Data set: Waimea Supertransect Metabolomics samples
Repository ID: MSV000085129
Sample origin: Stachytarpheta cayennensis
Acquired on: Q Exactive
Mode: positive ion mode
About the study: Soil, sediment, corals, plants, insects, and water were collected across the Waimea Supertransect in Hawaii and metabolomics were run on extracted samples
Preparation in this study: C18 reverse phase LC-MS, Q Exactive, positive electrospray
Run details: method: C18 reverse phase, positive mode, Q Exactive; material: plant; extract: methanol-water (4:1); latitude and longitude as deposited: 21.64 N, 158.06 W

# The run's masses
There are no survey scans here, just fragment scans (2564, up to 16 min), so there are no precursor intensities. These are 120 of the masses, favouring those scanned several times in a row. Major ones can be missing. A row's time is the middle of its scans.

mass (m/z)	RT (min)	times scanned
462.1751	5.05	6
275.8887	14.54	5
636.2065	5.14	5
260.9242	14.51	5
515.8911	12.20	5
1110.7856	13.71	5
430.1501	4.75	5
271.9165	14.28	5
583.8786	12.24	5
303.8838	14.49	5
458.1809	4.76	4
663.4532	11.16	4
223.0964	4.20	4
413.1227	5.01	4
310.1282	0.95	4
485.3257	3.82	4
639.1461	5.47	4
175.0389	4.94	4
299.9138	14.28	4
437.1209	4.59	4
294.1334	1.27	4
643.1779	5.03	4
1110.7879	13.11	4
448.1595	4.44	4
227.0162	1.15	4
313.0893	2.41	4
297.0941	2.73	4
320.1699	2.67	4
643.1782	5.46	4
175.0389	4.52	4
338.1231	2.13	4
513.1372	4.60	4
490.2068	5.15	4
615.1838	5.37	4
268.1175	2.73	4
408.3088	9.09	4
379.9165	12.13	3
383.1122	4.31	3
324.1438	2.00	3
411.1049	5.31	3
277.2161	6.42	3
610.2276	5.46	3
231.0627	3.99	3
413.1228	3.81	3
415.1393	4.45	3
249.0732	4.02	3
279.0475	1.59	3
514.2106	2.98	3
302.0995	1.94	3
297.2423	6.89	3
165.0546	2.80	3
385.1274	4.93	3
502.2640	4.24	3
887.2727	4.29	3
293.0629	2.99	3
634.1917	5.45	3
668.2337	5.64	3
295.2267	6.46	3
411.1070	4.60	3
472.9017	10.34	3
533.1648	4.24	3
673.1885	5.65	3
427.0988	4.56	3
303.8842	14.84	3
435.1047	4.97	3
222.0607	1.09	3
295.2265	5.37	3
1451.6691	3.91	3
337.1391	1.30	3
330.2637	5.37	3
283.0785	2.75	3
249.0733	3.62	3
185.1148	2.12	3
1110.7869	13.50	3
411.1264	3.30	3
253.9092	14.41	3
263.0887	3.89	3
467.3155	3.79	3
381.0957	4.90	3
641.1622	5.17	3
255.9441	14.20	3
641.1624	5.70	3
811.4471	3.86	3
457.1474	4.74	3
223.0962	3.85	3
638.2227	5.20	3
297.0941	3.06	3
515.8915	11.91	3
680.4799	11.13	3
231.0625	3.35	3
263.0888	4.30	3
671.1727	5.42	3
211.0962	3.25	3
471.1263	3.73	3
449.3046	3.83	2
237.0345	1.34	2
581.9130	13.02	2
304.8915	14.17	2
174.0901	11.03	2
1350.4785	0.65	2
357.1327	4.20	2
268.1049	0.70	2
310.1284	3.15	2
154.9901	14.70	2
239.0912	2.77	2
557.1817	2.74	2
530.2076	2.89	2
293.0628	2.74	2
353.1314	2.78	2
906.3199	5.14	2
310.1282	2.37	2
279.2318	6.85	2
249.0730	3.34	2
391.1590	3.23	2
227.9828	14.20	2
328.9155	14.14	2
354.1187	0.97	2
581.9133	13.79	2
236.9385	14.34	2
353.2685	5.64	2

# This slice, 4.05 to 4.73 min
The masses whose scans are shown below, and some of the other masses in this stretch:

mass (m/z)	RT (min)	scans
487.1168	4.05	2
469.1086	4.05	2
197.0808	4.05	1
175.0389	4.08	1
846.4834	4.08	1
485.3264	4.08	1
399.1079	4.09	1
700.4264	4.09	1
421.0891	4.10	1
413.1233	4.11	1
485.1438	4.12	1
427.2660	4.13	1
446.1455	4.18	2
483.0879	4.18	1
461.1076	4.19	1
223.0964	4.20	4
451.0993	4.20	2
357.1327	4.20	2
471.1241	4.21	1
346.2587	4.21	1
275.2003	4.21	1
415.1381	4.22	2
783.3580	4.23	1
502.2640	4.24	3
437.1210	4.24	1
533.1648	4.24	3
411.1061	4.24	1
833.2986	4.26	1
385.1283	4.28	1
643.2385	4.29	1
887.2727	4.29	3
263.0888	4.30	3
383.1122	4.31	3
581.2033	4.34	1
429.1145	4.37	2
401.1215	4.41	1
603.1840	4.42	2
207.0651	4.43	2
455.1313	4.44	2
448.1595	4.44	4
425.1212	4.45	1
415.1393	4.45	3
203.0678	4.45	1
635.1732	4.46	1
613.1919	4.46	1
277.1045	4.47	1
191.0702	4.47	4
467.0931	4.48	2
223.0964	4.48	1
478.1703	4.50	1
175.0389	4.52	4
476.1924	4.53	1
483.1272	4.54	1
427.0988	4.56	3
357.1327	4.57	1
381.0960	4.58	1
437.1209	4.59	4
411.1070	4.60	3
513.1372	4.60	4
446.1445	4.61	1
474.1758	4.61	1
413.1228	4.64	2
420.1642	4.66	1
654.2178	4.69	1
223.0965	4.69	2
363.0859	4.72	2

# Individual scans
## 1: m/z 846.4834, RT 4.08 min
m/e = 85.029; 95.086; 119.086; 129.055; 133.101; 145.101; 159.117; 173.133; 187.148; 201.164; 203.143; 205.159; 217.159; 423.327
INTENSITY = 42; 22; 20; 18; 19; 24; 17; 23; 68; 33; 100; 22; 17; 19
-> C42H72NO16+; most likely C42H68O16 as [M+NH4]+. No structure assigned.
Peak assignments:
423.327 C29H43O2+
217.159 C15H21O+
205.159 C14H21O+
203.143 C14H19O+
201.164 C15H21+
187.148 C14H19+
173.133 C13H17+
159.117 C12H15+
145.101 C11H13+
133.101 C10H13+
129.055 C6H9O3+
119.086 C9H11+
95.086 C7H11+
85.029 C4H5O2+

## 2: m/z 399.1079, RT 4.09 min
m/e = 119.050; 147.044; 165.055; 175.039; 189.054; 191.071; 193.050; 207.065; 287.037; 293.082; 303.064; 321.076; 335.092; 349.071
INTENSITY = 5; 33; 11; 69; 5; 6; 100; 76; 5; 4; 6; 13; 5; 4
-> Tentative composition C21H19O8+.
Peak assignments:
349.071 C20H13O6+
335.092 C20H15O5+
321.076 C19H13O5+
293.082 C18H13O4+
207.065 C11H11O4+
193.050 C10H9O4+
191.071 C11H11O3+
189.054 C11H9O3+
175.039 C10H7O3+
165.055 C9H9O3+
147.044 C9H7O2+
119.050 C8H7O+

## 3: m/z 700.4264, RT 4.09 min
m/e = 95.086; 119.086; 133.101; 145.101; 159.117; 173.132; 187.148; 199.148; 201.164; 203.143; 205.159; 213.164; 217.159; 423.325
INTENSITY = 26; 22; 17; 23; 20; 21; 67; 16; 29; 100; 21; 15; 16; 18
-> [M+NH4]+ of C36H58O12; probably CC1(C)CCC2(C(=O)OC3OC(CO)C(O)C(O)C3O)CCC3(C)C(=CCC4C5(C)CC(O)C(O)C(CO)(CO)C5CCC43C)C2C1O or a near isomer.
Peak assignments:
217.159 C15H21O+
213.164 C16H21+
205.159 C14H21O+
203.143 C14H19O+
201.164 C15H21+
199.148 C15H19+
187.148 C14H19+
173.132 C13H17+
159.117 C12H15+
145.101 C11H13+
133.101 C10H13+
119.086 C9H11+
95.086 C7H11+

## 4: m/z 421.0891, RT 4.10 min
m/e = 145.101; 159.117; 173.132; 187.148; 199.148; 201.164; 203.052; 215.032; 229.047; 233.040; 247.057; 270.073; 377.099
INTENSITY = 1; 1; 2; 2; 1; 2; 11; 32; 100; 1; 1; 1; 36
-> Tentative composition C21H18NaO8+. Another ion of the same compound would help confirm this.
Peak assignments:
377.099 C20H18NaO6+
229.047 C11H10NaO4+
215.032 C10H8NaO4+

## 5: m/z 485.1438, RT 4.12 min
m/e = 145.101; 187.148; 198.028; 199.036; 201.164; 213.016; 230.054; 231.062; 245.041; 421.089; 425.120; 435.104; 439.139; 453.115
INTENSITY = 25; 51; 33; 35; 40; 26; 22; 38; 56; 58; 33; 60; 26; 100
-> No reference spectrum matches. No confident formula. Losses from the precursor: CH2O2 to 439.139. Small ions: 145.101 C11H13+.

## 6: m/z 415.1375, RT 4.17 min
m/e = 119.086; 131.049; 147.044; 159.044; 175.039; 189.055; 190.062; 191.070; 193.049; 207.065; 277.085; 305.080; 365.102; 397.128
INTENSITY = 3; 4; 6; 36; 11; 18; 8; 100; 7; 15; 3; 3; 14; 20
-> Tentative composition C22H23O8+. Another ion of the same compound would help confirm this.
Peak assignments:
397.128 C22H21O7+
365.102 C21H17O6+
207.065 C11H11O4+
193.049 C10H9O4+
191.070 C11H11O3+
189.055 C11H9O3+
175.039 C10H7O3+
159.044 C10H7O2+
147.044 C9H7O2+
131.049 C9H7O+

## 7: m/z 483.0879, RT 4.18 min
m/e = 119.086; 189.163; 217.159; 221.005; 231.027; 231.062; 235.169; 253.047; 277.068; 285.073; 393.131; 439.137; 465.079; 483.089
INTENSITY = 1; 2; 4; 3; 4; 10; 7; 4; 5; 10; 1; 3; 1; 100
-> C22H20NaO11+; most likely C22H20O11 as [M+Na]+. No structure assigned. Another ion of the same compound would help confirm this.
Peak assignments:
483.089 C22H20NaO11+ precursor
465.079 C22H18NaO10+
285.073 C14H14NaO5+
277.068 C12H14NaO6+
253.047 C13H10NaO4+
231.062 C11H12NaO4+
231.027 C10H8NaO5+
221.005 C8H6NaO6+
119.086 C9H11+

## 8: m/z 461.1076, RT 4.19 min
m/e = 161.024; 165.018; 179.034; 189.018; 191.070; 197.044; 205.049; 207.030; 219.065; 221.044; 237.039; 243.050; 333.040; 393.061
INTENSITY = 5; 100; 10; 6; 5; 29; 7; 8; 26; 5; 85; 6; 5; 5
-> Elutes with scan 7, and the two masses fit one molecule, C22H20O11, as [M+Na]+ there and [M+H]+ here. The ion is then C22H21O11+.
Peak assignments:
393.061 C21H13O8+
243.050 C10H11O7+
237.039 C11H9O6+
221.044 C11H9O5+
219.065 C12H11O4+
207.030 C10H7O5+
205.049 C11H9O4+
197.044 C9H9O5+
191.070 C11H11O3+
179.034 C9H7O4+
165.018 C8H5O4+
161.024 C9H5O3+

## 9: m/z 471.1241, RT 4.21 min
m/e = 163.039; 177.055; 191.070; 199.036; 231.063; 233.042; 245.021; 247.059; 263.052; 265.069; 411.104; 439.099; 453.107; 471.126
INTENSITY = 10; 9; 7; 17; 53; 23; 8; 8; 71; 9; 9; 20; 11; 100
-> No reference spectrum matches. No confident formula. Losses from the precursor: CH4O to 439.099, C2H4O2 to 411.104.

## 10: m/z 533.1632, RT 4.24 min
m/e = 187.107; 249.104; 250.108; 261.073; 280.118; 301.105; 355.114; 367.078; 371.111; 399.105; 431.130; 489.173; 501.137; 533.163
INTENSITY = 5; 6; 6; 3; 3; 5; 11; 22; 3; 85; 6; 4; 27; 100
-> Tentative composition C24H30NaO12+.
Peak assignments:
533.163 C24H30NaO12+ precursor
501.137 C23H26NaO11+
489.173 C23H30NaO10+
399.105 C19H20NaO8+
371.111 C18H20NaO7+
367.078 C18H16NaO7+
301.105 C15H18NaO5+

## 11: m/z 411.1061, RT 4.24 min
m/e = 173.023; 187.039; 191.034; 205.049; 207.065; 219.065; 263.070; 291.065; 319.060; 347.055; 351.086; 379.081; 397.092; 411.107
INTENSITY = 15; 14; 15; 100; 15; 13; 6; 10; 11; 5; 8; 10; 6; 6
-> Tentative composition C22H19O8+.
Peak assignments:
411.107 C22H19O8+ precursor
397.092 C21H17O8+
351.086 C20H15O6+
347.055 C20H11O6+
319.060 C19H11O5+
291.065 C18H11O4+
263.070 C17H11O3+
219.065 C12H11O4+
207.065 C11H11O4+
205.049 C11H9O4+
191.034 C10H7O4+
187.039 C11H7O3+

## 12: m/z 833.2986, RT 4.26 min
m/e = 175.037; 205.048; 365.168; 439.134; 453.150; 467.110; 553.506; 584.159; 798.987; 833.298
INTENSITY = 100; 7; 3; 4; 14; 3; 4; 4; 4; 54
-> C42H50NaO16+; most likely C42H50O16 as [M+Na]+. No structure assigned.
Possible structures for C42H50O16 [M+Na]+ (probability):
COc1cc(C(O)C(CO)Oc2c(OC)cc(C3OCC4C(c5cc(OC)c(OC(CO)C(O)c6ccc(O)c(OC)c6)c(OC)c5)OCC34)cc2OC)ccc1O 22%
COc1cc(C(O)C(CO)Oc2ccc(C(O)C(CO)Oc3c(OC)cc(C4OCC5C(c6cc(OC)c(O)c(OC)c6)OCC45)cc3OC)cc2OC)ccc1O 6%
COc1cc(C(O)C(CO)Oc2c(OC)cc(C(O)C(CO)Oc3c(OC)cc(C4Oc5c(OC)cc(C=CCO)cc5C4CO)cc3OC)cc2OC)ccc1O 5%
COc1cc(C(O)C(CO)Oc2c(OC)cc(C3OCC4C(c5cc(OC)c(OC(CO)C(O)c6cccc(O)c6OC)c(OC)c5)OCC34)cc2OC)ccc1O 4%
not listed 63%
Peak assignments:
833.298 C42H50NaO16+ precursor
453.150 C32H21O3+
439.134 C31H19O3+
205.048 C9H10NaO4+
175.037 C8H8NaO3+

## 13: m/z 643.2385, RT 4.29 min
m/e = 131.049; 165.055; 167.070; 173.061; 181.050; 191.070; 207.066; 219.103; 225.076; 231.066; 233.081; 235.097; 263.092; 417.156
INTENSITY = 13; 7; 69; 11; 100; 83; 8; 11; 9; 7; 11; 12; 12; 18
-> Level 3: C33H38O13 | [M+H]+ | HDPP-syringaresinol or isomer | COc1cc(C(=O)C(CO)Oc2c(OC)cc(C3OCC4C(c5cc(OC)c(O)c(OC)c5)OCC34)cc2OC)cc(OC)c1O.
Peak assignments:
417.156 C22H25O8+
263.092 C14H15O5+
235.097 C13H15O4+
233.081 C13H13O4+
225.076 C11H13O5+
219.103 C13H15O3+
207.066 C11H11O4+
191.070 C11H11O3+
181.050 C9H9O4+
173.061 C11H9O2+
167.070 C9H11O3+
165.055 C9H9O3+
131.049 C9H7O+

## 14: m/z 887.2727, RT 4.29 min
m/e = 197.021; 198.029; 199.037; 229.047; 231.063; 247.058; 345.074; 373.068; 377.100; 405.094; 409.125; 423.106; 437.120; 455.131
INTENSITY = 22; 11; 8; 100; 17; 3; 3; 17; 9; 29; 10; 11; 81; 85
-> Tentative composition C44H48NaO18+.
Peak assignments:
455.131 C22H24NaO9+
437.120 C22H22NaO8+
423.106 C21H20NaO8+
405.094 C21H18NaO7+
377.100 C20H18NaO6+
373.068 C20H14NaO6+
231.063 C11H12NaO4+
229.047 C11H10NaO4+
199.037 C10H8NaO3+
198.029 C10H7NaO3+•
197.021 C10H6NaO3+

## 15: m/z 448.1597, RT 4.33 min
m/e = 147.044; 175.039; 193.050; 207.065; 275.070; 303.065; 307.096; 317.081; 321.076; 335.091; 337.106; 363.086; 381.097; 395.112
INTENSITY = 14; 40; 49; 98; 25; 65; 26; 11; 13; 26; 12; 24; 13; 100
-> Tentative composition C22H26NO9+. Another ion of the same compound would help confirm this.
Peak assignments:
395.112 C22H19O7+
381.097 C21H17O7+
363.086 C21H15O6+
335.091 C20H15O5+
321.076 C19H13O5+
317.081 C20H13O4+
307.096 C19H15O4+
303.065 C19H11O4+
207.065 C11H11O4+
193.050 C10H9O4+
175.039 C10H7O3+
147.044 C9H7O2+

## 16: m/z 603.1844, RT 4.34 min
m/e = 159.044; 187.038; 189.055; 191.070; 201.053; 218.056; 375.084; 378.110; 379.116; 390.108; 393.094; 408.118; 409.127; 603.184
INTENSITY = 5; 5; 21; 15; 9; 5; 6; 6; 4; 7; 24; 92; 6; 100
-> C31H32NaO11+; most likely C31H32O11 as [M+Na]+. No structure assigned. Likely class: 2-arylbenzofuran flavonoids.
Possible structures for C31H32O11 [M+Na]+ (probability):
COc1cc(C(=O)C(CO)Oc2c(OC)cc(C3Oc4c(OC)cc(C=CC=O)cc4C3CO)cc2OC)ccc1O (in silico) 16%
not listed 84%
Peak assignments:
603.184 C31H32NaO11+ precursor
409.127 C21H22NaO7+
408.118 C21H21NaO7+•
379.116 C20H20NaO6+
375.084 C20H16NaO6+
201.053 C10H10NaO3+
191.070 C11H11O3+
189.055 C11H9O3+
187.038 C9H8NaO3+
159.044 C10H7O2+

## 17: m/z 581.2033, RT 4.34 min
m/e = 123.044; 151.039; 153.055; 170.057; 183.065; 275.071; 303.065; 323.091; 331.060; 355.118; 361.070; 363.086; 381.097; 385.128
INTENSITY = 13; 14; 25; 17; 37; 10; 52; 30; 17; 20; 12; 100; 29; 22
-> Elutes with scan 16, and together they fit one molecule, C31H32O11, as [M+Na]+ there and [M+H]+ here. That would make the ion C31H33O11+.
Peak assignments:
385.128 C21H21O7+
381.097 C21H17O7+
363.086 C21H15O6+
355.118 C20H19O6+
331.060 C20H11O5+
323.091 C19H15O5+
303.065 C19H11O4+
275.071 C18H11O3+
183.065 C9H11O4+
170.057 C8H10O4+•
153.055 C8H9O3+
151.039 C8H7O3+
123.044 C7H7O2+

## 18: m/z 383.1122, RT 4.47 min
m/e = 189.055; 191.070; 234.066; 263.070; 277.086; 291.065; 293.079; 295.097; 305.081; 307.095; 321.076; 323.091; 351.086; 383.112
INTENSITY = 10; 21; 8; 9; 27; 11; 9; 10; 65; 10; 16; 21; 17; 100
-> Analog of Naphthgeranine F (CC1(CO)OC2=C(C(=O)c3cc(O)cc(O)c3C2=O)c2cc(CO)ccc21); mass difference +14.0157, +CH2. Formula C21H18O7, [M+H]+. The link is tentative.
Peak assignments:
383.112 C21H19O7+ precursor
351.086 C20H15O6+
323.091 C19H15O5+
321.076 C19H13O5+
305.081 C19H13O4+
295.097 C18H15O4+
291.065 C18H11O4+
277.086 C18H13O3+

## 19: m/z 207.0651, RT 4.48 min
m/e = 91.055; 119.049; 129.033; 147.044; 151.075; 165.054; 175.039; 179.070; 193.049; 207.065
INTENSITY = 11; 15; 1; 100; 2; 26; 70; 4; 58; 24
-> The ion is C11H11O4+.
Peak assignments:
207.065 C11H11O4+ precursor
193.049 C10H9O4+
175.039 C10H7O3+
165.054 C9H9O3+
147.044 C9H7O2+
119.049 C8H7O+
91.055 C7H7+

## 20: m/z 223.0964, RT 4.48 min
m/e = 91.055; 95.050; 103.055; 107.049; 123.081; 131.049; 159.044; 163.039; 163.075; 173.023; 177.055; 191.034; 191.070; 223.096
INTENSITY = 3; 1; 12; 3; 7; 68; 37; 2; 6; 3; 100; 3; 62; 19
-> The ion is C12H15O4+.
Peak assignments:
223.096 C12H15O4+ precursor
191.070 C11H11O3+
177.055 C10H9O3+
163.075 C10H11O2+
159.044 C10H7O2+
131.049 C9H7O+
123.081 C8H11O+
103.055 C8H7+

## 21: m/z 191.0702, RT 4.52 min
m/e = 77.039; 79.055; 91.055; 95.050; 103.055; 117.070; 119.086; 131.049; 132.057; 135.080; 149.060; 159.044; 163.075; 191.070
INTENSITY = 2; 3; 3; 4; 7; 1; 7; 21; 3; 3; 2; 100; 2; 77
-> The ion is C11H11O3+.
Peak assignments:
191.070 C11H11O3+ precursor
159.044 C10H7O2+
131.049 C9H7O+
119.086 C9H11+
103.055 C8H7+
95.050 C6H7O+

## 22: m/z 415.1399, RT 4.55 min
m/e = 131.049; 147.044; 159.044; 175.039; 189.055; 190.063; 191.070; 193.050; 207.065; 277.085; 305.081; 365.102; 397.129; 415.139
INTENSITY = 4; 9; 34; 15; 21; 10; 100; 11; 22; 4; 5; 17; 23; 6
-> The ion is C22H23O8+.
Peak assignments:
415.139 C22H23O8+ precursor
397.129 C22H21O7+
365.102 C21H17O6+
305.081 C19H13O4+
207.065 C11H11O4+
193.050 C10H9O4+
191.070 C11H11O3+
190.063 C11H10O3+•
189.055 C11H9O3+
175.039 C10H7O3+
159.044 C10H7O2+
147.044 C9H7O2+
131.049 C9H7O+

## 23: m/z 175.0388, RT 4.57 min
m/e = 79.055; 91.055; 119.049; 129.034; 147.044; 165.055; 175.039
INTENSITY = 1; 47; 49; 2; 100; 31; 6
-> The ion is C10H7O3+.
Peak assignments:
175.039 C10H7O3+ precursor
147.044 C9H7O2+
119.049 C8H7O+
91.055 C7H7+

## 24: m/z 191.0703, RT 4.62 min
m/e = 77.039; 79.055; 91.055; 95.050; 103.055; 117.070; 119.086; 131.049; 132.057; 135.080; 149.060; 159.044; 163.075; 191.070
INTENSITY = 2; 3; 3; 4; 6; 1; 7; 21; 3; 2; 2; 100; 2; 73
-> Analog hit: Sinapyl alcohol | COc1cc(C=CCO)cc(OC)c1O | [M+H-H2O]+ | delta -2.0157 | -H2. That gives C11H11O3+. The link is tentative.
Peak assignments:
191.070 C11H11O3+ precursor
163.075 C10H11O2+
159.044 C10H7O2+
149.060 C9H9O2+
135.080 C9H11O+
131.049 C9H7O+
119.086 C9H11+
117.070 C9H9+
103.055 C8H7+
95.050 C6H7O+
91.055 C7H7+
79.055 C6H7+
77.039 C6H5+

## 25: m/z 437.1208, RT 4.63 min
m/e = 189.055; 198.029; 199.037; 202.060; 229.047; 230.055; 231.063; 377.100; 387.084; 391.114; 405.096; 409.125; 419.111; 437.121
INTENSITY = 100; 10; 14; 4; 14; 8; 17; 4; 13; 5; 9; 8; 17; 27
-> C22H22NaO8+; most likely C22H22O8 as [M+Na]+. No structure assigned.
Peak assignments:
437.121 C22H22NaO8+ precursor
419.111 C22H20NaO7+
405.096 C21H18NaO7+
231.063 C11H12NaO4+
229.047 C11H10NaO4+
199.037 C10H8NaO3+
198.029 C10H7NaO3+•
189.055 C11H9O3+

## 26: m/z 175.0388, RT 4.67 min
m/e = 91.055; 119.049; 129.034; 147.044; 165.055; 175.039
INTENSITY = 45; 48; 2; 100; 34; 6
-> The ion is C10H7O3+.
Peak assignments:
175.039 C10H7O3+ precursor
147.044 C9H7O2+
119.049 C8H7O+
91.055 C7H7+

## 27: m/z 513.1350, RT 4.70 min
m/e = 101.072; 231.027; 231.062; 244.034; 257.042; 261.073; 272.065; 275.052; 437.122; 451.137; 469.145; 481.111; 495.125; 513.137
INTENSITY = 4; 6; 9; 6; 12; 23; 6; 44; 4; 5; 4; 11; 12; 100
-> C24H26NaO11+; most likely C24H26O11 as [M+Na]+. No structure assigned.
Peak assignments:
513.137 C24H26NaO11+ precursor
495.125 C24H24NaO10+
481.111 C23H22NaO10+
451.137 C23H24NaO8+
437.122 C22H22NaO8+
275.052 C12H12NaO6+
272.065 C13H13NaO5+•
261.073 C12H14NaO5+
257.042 C12H10NaO5+
244.034 C11H9NaO5+•
231.027 C10H8NaO5+

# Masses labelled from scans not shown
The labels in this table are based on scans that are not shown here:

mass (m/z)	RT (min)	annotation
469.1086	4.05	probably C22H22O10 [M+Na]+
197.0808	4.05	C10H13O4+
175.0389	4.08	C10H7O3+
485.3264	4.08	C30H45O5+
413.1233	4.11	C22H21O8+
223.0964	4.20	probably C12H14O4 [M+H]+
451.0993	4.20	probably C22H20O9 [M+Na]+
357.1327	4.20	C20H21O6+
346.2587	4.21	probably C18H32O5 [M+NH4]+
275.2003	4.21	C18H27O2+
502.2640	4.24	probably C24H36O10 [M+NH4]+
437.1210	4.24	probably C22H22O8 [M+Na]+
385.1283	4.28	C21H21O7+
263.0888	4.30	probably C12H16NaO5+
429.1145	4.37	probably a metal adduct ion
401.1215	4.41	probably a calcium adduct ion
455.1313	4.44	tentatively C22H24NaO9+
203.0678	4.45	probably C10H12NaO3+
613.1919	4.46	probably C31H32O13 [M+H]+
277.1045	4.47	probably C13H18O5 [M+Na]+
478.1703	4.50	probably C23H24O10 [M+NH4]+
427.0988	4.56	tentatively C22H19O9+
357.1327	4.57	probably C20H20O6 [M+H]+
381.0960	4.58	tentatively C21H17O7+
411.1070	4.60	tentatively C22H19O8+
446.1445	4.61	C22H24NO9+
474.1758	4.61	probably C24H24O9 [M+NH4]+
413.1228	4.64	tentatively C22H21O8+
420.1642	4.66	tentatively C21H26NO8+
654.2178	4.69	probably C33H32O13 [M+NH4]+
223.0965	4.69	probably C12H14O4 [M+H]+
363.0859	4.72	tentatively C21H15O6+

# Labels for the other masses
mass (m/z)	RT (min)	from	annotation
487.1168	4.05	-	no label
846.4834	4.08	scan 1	probably C42H68O16 [M+NH4]+
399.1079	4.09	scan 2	tentatively C21H19O8+
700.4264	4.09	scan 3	likely CC1(C)CCC2(C(=O)OC3OC(CO)C(O)C(O)C3O)CCC3(C)C(=CCC4C5(C)CC(O)C(O)C(CO)(CO)C5CCC43C)C2C1O or an isomer, C36H58O12 [M+NH4]+
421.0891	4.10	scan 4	tentatively C21H18NaO8+
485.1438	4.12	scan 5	no label
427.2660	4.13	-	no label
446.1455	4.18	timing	probably [M+NH4]+ of the molecule that gives 451.0993 (C22H20O9)
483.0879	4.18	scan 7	probably C22H20O11 [M+Na]+
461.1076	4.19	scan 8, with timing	probably [M+H]+ of the molecule that gives 483.0879 (C22H20O11)
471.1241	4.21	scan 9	no label
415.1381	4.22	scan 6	tentatively C22H23O8+
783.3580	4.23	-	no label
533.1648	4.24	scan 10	tentatively C24H30NaO12+
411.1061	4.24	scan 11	tentatively C22H19O8+
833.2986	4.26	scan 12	probably C42H50O16 [M+Na]+
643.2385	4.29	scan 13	tentatively HDPP-syringaresinol or an isomer, C33H38O13 [M+H]+
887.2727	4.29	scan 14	tentatively C44H48NaO18+
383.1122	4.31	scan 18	probably C21H18O7 [M+H]+
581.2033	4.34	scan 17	probably C31H32O11 [M+H]+
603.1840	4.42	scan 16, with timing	probably [M+Na]+ of the molecule that gives 581.2033 (C31H32O11)
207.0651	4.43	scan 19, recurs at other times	C11H11O4+ (perhaps background, or a peak's tail)
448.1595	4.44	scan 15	tentatively C22H26NO9+
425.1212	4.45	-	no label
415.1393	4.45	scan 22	C22H23O8+
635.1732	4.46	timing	probably [M+Na]+ of the molecule that gives 613.1919 (C31H32O13)
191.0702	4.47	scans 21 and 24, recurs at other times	C11H11O3+ (perhaps background, or a peak's tail)
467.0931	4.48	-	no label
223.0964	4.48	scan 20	C12H15O4+
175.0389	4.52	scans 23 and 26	C10H7O3+
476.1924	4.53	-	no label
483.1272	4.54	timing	probably [M+Na]+ of the molecule that gives 478.1703 (C23H24O10)
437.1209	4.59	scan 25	probably C22H22O8 [M+Na]+
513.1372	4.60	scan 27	probably C24H26O11 [M+Na]+

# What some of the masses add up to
- At 4.18 min, 2 masses probably come from one molecule, C22H20O11: 483.0879 [M+Na]+ and 461.1076 [M+H]+.
- At 4.20 min, 2 masses probably come from one molecule, C22H20O9: 451.0993 [M+Na]+ and 446.1455 [M+NH4]+.
- At 4.34 min, 2 masses probably come from one molecule, C31H32O11: 581.2033 [M+H]+ and 603.1840 [M+Na]+.
- At 4.46 min, 2 masses probably come from one molecule, C31H32O13: 613.1919 [M+H]+ and 635.1732 [M+Na]+.
- At 4.50 min, 2 masses probably come from one molecule, C23H24O10: 478.1703 [M+NH4]+ and 483.1272 [M+Na]+.